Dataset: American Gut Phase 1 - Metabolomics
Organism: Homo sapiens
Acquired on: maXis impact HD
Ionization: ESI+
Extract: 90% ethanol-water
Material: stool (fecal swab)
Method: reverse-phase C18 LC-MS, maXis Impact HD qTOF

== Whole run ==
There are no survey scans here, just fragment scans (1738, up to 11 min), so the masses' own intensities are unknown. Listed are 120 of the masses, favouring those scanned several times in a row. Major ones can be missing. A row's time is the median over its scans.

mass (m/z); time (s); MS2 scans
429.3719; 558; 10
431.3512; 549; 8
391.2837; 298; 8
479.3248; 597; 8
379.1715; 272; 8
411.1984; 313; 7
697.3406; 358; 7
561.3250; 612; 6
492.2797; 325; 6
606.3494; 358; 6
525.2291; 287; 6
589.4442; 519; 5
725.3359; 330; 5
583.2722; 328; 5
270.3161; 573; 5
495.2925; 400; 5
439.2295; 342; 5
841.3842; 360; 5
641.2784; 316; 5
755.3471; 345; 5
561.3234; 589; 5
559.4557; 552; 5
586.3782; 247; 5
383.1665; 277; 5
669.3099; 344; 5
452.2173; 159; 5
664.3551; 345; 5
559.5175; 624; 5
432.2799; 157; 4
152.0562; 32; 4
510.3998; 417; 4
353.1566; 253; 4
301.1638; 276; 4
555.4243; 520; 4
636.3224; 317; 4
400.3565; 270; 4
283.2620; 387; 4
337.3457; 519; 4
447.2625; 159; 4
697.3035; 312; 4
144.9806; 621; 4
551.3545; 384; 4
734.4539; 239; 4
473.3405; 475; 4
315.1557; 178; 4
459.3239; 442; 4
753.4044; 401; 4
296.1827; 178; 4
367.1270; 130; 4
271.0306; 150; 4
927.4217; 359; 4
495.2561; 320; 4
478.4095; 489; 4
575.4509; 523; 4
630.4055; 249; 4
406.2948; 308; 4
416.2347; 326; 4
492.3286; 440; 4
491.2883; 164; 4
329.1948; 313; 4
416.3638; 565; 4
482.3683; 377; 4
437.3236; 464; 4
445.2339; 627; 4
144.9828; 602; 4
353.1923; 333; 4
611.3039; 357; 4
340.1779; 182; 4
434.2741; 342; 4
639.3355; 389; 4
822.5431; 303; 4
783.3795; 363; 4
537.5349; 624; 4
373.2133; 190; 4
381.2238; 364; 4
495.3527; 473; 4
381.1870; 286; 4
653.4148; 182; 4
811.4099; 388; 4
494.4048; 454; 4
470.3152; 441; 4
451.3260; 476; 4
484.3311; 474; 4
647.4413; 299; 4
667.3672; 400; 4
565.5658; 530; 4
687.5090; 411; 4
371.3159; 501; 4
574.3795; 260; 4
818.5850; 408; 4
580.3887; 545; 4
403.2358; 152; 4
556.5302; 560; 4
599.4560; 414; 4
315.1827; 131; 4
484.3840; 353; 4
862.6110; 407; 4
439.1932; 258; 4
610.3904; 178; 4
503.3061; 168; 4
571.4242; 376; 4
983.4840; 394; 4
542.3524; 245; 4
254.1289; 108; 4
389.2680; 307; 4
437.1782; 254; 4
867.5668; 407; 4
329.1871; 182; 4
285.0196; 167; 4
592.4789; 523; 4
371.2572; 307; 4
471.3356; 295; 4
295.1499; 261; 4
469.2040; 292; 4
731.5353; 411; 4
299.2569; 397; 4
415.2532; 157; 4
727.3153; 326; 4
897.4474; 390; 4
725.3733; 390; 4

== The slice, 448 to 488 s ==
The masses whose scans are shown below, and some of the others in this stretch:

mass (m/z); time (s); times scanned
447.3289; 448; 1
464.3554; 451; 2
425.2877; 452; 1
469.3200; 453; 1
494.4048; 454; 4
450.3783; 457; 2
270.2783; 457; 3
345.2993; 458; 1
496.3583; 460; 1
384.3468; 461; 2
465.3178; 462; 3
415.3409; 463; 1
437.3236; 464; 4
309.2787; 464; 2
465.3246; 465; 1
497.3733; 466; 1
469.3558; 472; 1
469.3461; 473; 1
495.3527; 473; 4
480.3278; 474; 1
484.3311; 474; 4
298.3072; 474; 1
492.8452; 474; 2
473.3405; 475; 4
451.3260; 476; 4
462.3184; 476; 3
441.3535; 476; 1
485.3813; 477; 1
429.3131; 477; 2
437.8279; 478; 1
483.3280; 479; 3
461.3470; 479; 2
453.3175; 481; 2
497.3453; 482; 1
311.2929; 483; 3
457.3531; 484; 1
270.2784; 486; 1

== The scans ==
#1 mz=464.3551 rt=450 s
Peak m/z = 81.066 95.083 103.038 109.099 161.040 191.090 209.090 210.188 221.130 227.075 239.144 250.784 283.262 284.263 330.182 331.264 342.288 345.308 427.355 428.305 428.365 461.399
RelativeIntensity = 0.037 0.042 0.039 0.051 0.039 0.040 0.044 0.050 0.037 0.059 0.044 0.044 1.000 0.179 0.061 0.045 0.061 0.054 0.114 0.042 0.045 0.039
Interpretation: Best ion formula, uncertain: C24H50NO7+. A better scan would help confirm this. Estimated probability 0.73.
Candidates for C24H46O7 [M+NH4]+, with the chance of each: CCCCCCC(O)CCCCCCCCCCC(=O)OC(CO)C1OCC(O)C1O: 8% | CCCCCCCCCCCCCCCC(=O)OCCOCC(O)C1OCC(O)C1O: 6% | 2-[2-[2-(2-hexadecanoyloxyethoxy)ethoxy]ethoxy]acetic acid, CCCCCCCCCCCCCCCC(=O)OCCOCCOCCOCC(=O)O: 3% | not listed: 83%
Peaks: 331.264 C22H35O2+ | 283.262 C18H35O2+ | 191.090 C8H15O5+

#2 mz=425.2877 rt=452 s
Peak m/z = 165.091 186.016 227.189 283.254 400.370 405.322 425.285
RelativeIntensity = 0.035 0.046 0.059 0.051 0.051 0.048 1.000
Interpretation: Composition C22H42NaO6+; not identified further. A better scan would help confirm this.

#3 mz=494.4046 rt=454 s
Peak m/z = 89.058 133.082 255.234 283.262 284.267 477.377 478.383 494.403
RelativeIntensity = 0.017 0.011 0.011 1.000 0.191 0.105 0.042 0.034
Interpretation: Composition C26H56NO7+; not identified further. Much of the strong signal is not assigned to this ion.

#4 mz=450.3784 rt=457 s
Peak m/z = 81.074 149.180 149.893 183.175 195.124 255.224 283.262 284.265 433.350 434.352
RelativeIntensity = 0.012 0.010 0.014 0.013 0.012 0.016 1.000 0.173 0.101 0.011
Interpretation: Composition C24H52NO6+; not identified further. Much of the strong signal is not assigned to this ion.

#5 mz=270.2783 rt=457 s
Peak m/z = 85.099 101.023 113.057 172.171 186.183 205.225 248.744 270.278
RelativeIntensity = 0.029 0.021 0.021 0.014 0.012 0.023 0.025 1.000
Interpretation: Composition C17H36NO+; not identified further. A better scan would help confirm this.

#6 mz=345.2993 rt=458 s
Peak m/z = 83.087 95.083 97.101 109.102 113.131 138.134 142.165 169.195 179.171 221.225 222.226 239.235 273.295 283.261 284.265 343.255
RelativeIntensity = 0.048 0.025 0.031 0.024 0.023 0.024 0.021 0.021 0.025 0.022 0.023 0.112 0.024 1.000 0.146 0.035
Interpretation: Tentatively 2-(2-hydroxyethoxy)ethyl hexadecanoate, CCCCCCCCCCCCCCCC(=O)OCCOCCO or a related isomer (C20H40O4, [M+H]+). A better scan would help confirm this. Estimated probability 0.62.
Peaks: 283.261 C18H35O2+

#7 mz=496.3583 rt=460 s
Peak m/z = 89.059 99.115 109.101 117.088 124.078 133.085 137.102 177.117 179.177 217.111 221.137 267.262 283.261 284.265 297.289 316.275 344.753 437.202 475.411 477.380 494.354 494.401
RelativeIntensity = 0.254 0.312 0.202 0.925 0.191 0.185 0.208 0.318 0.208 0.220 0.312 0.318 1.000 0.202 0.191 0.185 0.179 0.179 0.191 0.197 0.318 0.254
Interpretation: Low-mass fragments fit 109.101 C8H13+, 89.059 C4H9O2+. Often a marker: 89.059 (polyethylene glycol unit); isomers are possible.

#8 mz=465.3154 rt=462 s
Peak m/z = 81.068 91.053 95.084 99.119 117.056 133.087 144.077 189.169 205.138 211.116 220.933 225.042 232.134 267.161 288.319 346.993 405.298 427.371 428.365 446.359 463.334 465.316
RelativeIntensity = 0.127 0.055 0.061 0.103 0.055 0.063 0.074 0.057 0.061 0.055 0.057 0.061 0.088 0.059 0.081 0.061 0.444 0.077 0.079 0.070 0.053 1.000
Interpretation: Best ion formula, uncertain: C25H46NaO6+. A better scan would help confirm this.

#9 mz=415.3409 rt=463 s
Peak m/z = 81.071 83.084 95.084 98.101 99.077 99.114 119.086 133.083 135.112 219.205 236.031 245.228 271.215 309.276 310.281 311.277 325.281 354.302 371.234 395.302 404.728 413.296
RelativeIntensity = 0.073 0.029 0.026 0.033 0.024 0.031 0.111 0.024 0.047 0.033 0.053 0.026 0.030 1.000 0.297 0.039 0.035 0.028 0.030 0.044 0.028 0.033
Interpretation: Tentatively 2-[2-(2-hydroxyethoxy)ethoxy]ethyl (Z)-octadec-9-enoate, CCCCCCCCC=CCCCCCCCC(=O)OCCOCCOCCO or a related isomer (C24H46O5, [M+H]+). Estimated probability 0.55. Likely class: Fatty Acyls. A better scan would help confirm this.
Peaks: 309.276 C20H37O2+ | 119.086 C9H11+ | 81.071 C6H9+

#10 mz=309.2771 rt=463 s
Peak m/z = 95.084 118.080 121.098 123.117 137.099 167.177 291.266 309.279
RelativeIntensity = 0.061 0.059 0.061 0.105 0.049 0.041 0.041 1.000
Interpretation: Best ion formula, uncertain: C20H37O2+.

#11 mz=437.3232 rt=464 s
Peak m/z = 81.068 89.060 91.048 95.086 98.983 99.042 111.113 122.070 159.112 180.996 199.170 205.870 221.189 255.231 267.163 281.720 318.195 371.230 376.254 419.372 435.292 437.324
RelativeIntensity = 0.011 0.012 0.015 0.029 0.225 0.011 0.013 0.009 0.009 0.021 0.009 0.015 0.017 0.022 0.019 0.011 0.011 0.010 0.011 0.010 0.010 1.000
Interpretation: Elutes with scan 9, and together they fit one molecule, C24H46O5, as [M+H]+ there and [M+Na]+ here. The ion is then C24H46NaO5+.

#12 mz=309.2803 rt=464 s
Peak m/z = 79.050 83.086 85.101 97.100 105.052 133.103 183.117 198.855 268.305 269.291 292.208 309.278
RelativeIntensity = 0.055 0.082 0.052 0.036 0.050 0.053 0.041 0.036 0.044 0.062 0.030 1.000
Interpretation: Best ion formula, uncertain: C20H37O2+. A better scan would help confirm this.

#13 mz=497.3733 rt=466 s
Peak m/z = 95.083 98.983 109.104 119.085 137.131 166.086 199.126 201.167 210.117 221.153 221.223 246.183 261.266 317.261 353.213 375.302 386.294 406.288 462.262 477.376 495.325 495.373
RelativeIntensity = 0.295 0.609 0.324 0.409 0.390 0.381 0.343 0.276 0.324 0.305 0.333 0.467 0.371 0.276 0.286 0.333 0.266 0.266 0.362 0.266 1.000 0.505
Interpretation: Low-mass fragments fit 119.085 C9H11+.

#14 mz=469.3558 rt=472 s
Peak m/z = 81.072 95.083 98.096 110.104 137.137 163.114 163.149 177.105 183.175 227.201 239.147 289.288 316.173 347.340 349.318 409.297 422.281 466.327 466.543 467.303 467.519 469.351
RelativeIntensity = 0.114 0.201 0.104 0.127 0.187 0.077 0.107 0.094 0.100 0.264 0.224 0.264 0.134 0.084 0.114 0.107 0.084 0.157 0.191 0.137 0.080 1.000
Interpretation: Low-mass fragments fit 163.149 C12H19+, 98.096 C6H12N+.

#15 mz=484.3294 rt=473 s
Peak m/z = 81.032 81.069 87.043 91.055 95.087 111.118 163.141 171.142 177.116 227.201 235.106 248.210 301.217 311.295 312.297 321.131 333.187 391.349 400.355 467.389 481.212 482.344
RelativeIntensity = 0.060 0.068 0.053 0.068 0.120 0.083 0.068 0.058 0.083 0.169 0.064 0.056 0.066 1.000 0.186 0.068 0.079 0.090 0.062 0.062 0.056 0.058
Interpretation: Low-mass fragments fit 111.118 C8H15+.

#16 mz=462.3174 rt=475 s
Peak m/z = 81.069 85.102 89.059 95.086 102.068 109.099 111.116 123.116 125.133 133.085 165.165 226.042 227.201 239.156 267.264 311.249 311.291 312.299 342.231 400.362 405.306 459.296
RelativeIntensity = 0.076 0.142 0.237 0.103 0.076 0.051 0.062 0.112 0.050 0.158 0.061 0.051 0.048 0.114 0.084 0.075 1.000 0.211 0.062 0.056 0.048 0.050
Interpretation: Low-mass fragments fit 123.116 C9H15+, 111.116 C8H15+, 95.086 C7H11+, 89.059 C4H9O2+. Often a marker: 89.059 (polyethylene glycol unit); isomers are possible. Tentative formulas, best first: C22H44N3O7+ 0.11.

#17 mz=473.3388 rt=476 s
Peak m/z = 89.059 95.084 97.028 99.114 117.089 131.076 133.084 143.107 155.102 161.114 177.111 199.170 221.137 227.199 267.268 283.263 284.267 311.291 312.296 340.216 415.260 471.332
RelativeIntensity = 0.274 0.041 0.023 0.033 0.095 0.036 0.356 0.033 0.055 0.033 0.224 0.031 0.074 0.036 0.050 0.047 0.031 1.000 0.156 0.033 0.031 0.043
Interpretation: Best ion formula, uncertain: C31H46NaO2+. A better scan would help confirm this.

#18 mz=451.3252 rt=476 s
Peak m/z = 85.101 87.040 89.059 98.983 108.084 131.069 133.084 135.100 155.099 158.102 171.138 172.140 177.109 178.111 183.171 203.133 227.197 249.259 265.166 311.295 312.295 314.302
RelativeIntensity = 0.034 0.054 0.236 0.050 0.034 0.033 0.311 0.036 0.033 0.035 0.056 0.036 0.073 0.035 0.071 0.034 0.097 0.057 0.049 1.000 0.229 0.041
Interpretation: Low-mass fragments fit 171.138 C10H19O2+, 89.059 C4H9O2+. Often a marker: 89.059 (polyethylene glycol unit); isomers are possible.

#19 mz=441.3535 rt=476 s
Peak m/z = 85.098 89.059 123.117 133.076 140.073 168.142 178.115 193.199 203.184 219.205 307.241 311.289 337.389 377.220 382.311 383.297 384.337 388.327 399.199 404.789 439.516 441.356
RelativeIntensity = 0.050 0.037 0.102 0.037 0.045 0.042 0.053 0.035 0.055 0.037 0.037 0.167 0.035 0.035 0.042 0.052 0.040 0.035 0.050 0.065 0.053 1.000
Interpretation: Best ion formula, uncertain: C24H50NaO5+. Another ion of the same compound would help confirm this.

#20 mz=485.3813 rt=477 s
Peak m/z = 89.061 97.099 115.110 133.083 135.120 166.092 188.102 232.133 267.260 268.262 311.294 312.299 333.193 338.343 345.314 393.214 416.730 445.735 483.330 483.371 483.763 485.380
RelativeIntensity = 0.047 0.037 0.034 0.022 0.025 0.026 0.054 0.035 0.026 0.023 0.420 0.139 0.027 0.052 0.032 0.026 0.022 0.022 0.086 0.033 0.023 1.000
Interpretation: Best ion formula, uncertain: C28H53O6+. A better scan would help confirm this. Estimated probability 0.81.
Candidates for C28H52O6 [M+H]+, with the chance of each: C=C(C)C(=O)OCCOCCOCCOC(=O)CCCCCCCCCCCCCCCCC: 15% | not listed: 85%
Peaks: 485.380 C28H53O6+ (precursor) | 311.294 C20H39O2+

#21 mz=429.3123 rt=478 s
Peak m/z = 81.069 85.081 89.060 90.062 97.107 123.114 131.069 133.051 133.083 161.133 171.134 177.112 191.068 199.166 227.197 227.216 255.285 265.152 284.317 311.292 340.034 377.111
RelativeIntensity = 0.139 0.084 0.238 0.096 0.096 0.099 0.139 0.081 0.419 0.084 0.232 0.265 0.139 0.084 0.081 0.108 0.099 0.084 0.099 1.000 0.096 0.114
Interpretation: Best ion formula, uncertain: C26H41N2O3+. A better scan would help confirm this.

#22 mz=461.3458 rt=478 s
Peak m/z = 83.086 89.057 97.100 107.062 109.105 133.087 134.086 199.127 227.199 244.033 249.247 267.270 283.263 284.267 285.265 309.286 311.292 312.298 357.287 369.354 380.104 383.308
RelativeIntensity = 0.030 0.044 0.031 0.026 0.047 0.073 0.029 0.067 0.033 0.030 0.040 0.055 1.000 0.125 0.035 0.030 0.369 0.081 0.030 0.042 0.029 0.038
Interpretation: Best ion formula, uncertain: C25H49O7+. A better scan would help confirm this. Estimated probability 0.71.
Candidates for C25H48O7 [M+H]+, with the chance of each: CCCCCCCCCCCCCCCC(=O)OCCOCCOCCOCC(=O)OC: 9% | CCCCCCCCCCCCCCCC(=O)OCCOCCOCCOCCC(=O)O: 7% | not listed: 84%
Peaks: 311.292 C20H39O2+ | 283.263 C18H35O2+

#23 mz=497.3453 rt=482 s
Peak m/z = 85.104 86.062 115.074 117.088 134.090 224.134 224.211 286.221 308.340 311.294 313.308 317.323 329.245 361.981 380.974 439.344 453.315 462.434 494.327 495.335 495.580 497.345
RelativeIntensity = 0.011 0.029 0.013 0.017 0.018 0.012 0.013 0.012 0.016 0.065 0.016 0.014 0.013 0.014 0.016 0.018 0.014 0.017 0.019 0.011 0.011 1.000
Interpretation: Best ion formula, uncertain: C26H50NaO7+. Another ion of the same compound would help confirm this.

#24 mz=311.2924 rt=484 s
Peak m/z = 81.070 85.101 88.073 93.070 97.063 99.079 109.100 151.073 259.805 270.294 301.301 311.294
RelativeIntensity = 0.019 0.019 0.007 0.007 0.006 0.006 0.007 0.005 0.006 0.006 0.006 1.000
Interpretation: Composition C20H39O2+; not identified further. A better scan would help confirm this.

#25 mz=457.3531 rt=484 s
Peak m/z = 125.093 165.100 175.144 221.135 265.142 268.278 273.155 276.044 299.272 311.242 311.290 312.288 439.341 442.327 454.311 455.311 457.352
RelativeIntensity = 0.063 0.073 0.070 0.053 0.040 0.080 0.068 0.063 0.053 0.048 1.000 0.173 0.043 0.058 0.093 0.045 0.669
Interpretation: Best ion formula, uncertain: C26H49O6+. A better scan would help confirm this. Much of the strong signal is not assigned to this ion.

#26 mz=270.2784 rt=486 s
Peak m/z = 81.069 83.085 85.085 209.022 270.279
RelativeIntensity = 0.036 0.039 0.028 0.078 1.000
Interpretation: Best ion formula, uncertain: C17H36NO+.

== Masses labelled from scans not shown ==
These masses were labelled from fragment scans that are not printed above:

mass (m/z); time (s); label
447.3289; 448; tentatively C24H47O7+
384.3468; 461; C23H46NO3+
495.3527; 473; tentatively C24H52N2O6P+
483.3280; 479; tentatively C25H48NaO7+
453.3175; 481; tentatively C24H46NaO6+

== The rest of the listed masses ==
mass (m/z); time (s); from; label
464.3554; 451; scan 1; tentatively C24H50NO7+
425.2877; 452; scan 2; probably C22H42NaO6+
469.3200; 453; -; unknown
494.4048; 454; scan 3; probably C26H56NO7+ (the spectrum may be mixed)
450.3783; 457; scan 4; probably C24H52NO6+ (the spectrum may be mixed)
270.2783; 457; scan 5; probably C17H36NO+
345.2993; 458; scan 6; tentatively 2-(2-hydroxyethoxy)ethyl hexadecanoate or an isomer, C20H40O4 [M+H]+, usually a lab contaminant
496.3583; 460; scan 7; unknown
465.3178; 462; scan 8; tentatively C25H46NaO6+
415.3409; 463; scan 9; tentatively 2-[2-(2-hydroxyethoxy)ethoxy]ethyl (Z)-octadec-9-enoate or an isomer, C24H46O5 [M+H]+, usually a lab contaminant
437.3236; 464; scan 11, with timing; probably [M+Na]+ of the molecule that gives 415.3409 (C24H46O5), usually a lab contaminant
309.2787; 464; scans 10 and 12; tentatively C20H37O2+
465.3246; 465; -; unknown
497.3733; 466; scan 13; unknown
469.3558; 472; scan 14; unknown
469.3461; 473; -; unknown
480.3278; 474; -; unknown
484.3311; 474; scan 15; unknown
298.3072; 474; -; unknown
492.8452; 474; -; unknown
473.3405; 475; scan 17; tentatively C31H46NaO2+
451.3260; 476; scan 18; unknown
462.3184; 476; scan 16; unknown
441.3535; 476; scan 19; tentatively C24H50NaO5+
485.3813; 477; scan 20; tentatively C28H53O6+
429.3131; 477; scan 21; tentatively C26H41N2O3+
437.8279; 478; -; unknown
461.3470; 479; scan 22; tentatively C25H49O7+
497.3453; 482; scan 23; tentatively C26H50NaO7+
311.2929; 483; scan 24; probably C20H39O2+
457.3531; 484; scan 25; tentatively C26H49O6+ (the spectrum may be mixed)
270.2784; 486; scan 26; tentatively C17H36NO+

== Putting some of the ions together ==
- At 463 s, 2 masses probably come from one molecule, tentatively 2-[2-(2-hydroxyethoxy)ethoxy]ethyl (Z)-octadec-9-enoate or an isomer (C24H46O5), usually a lab contaminant: 415.3409 [M+H]+ and 437.3236 [M+Na]+.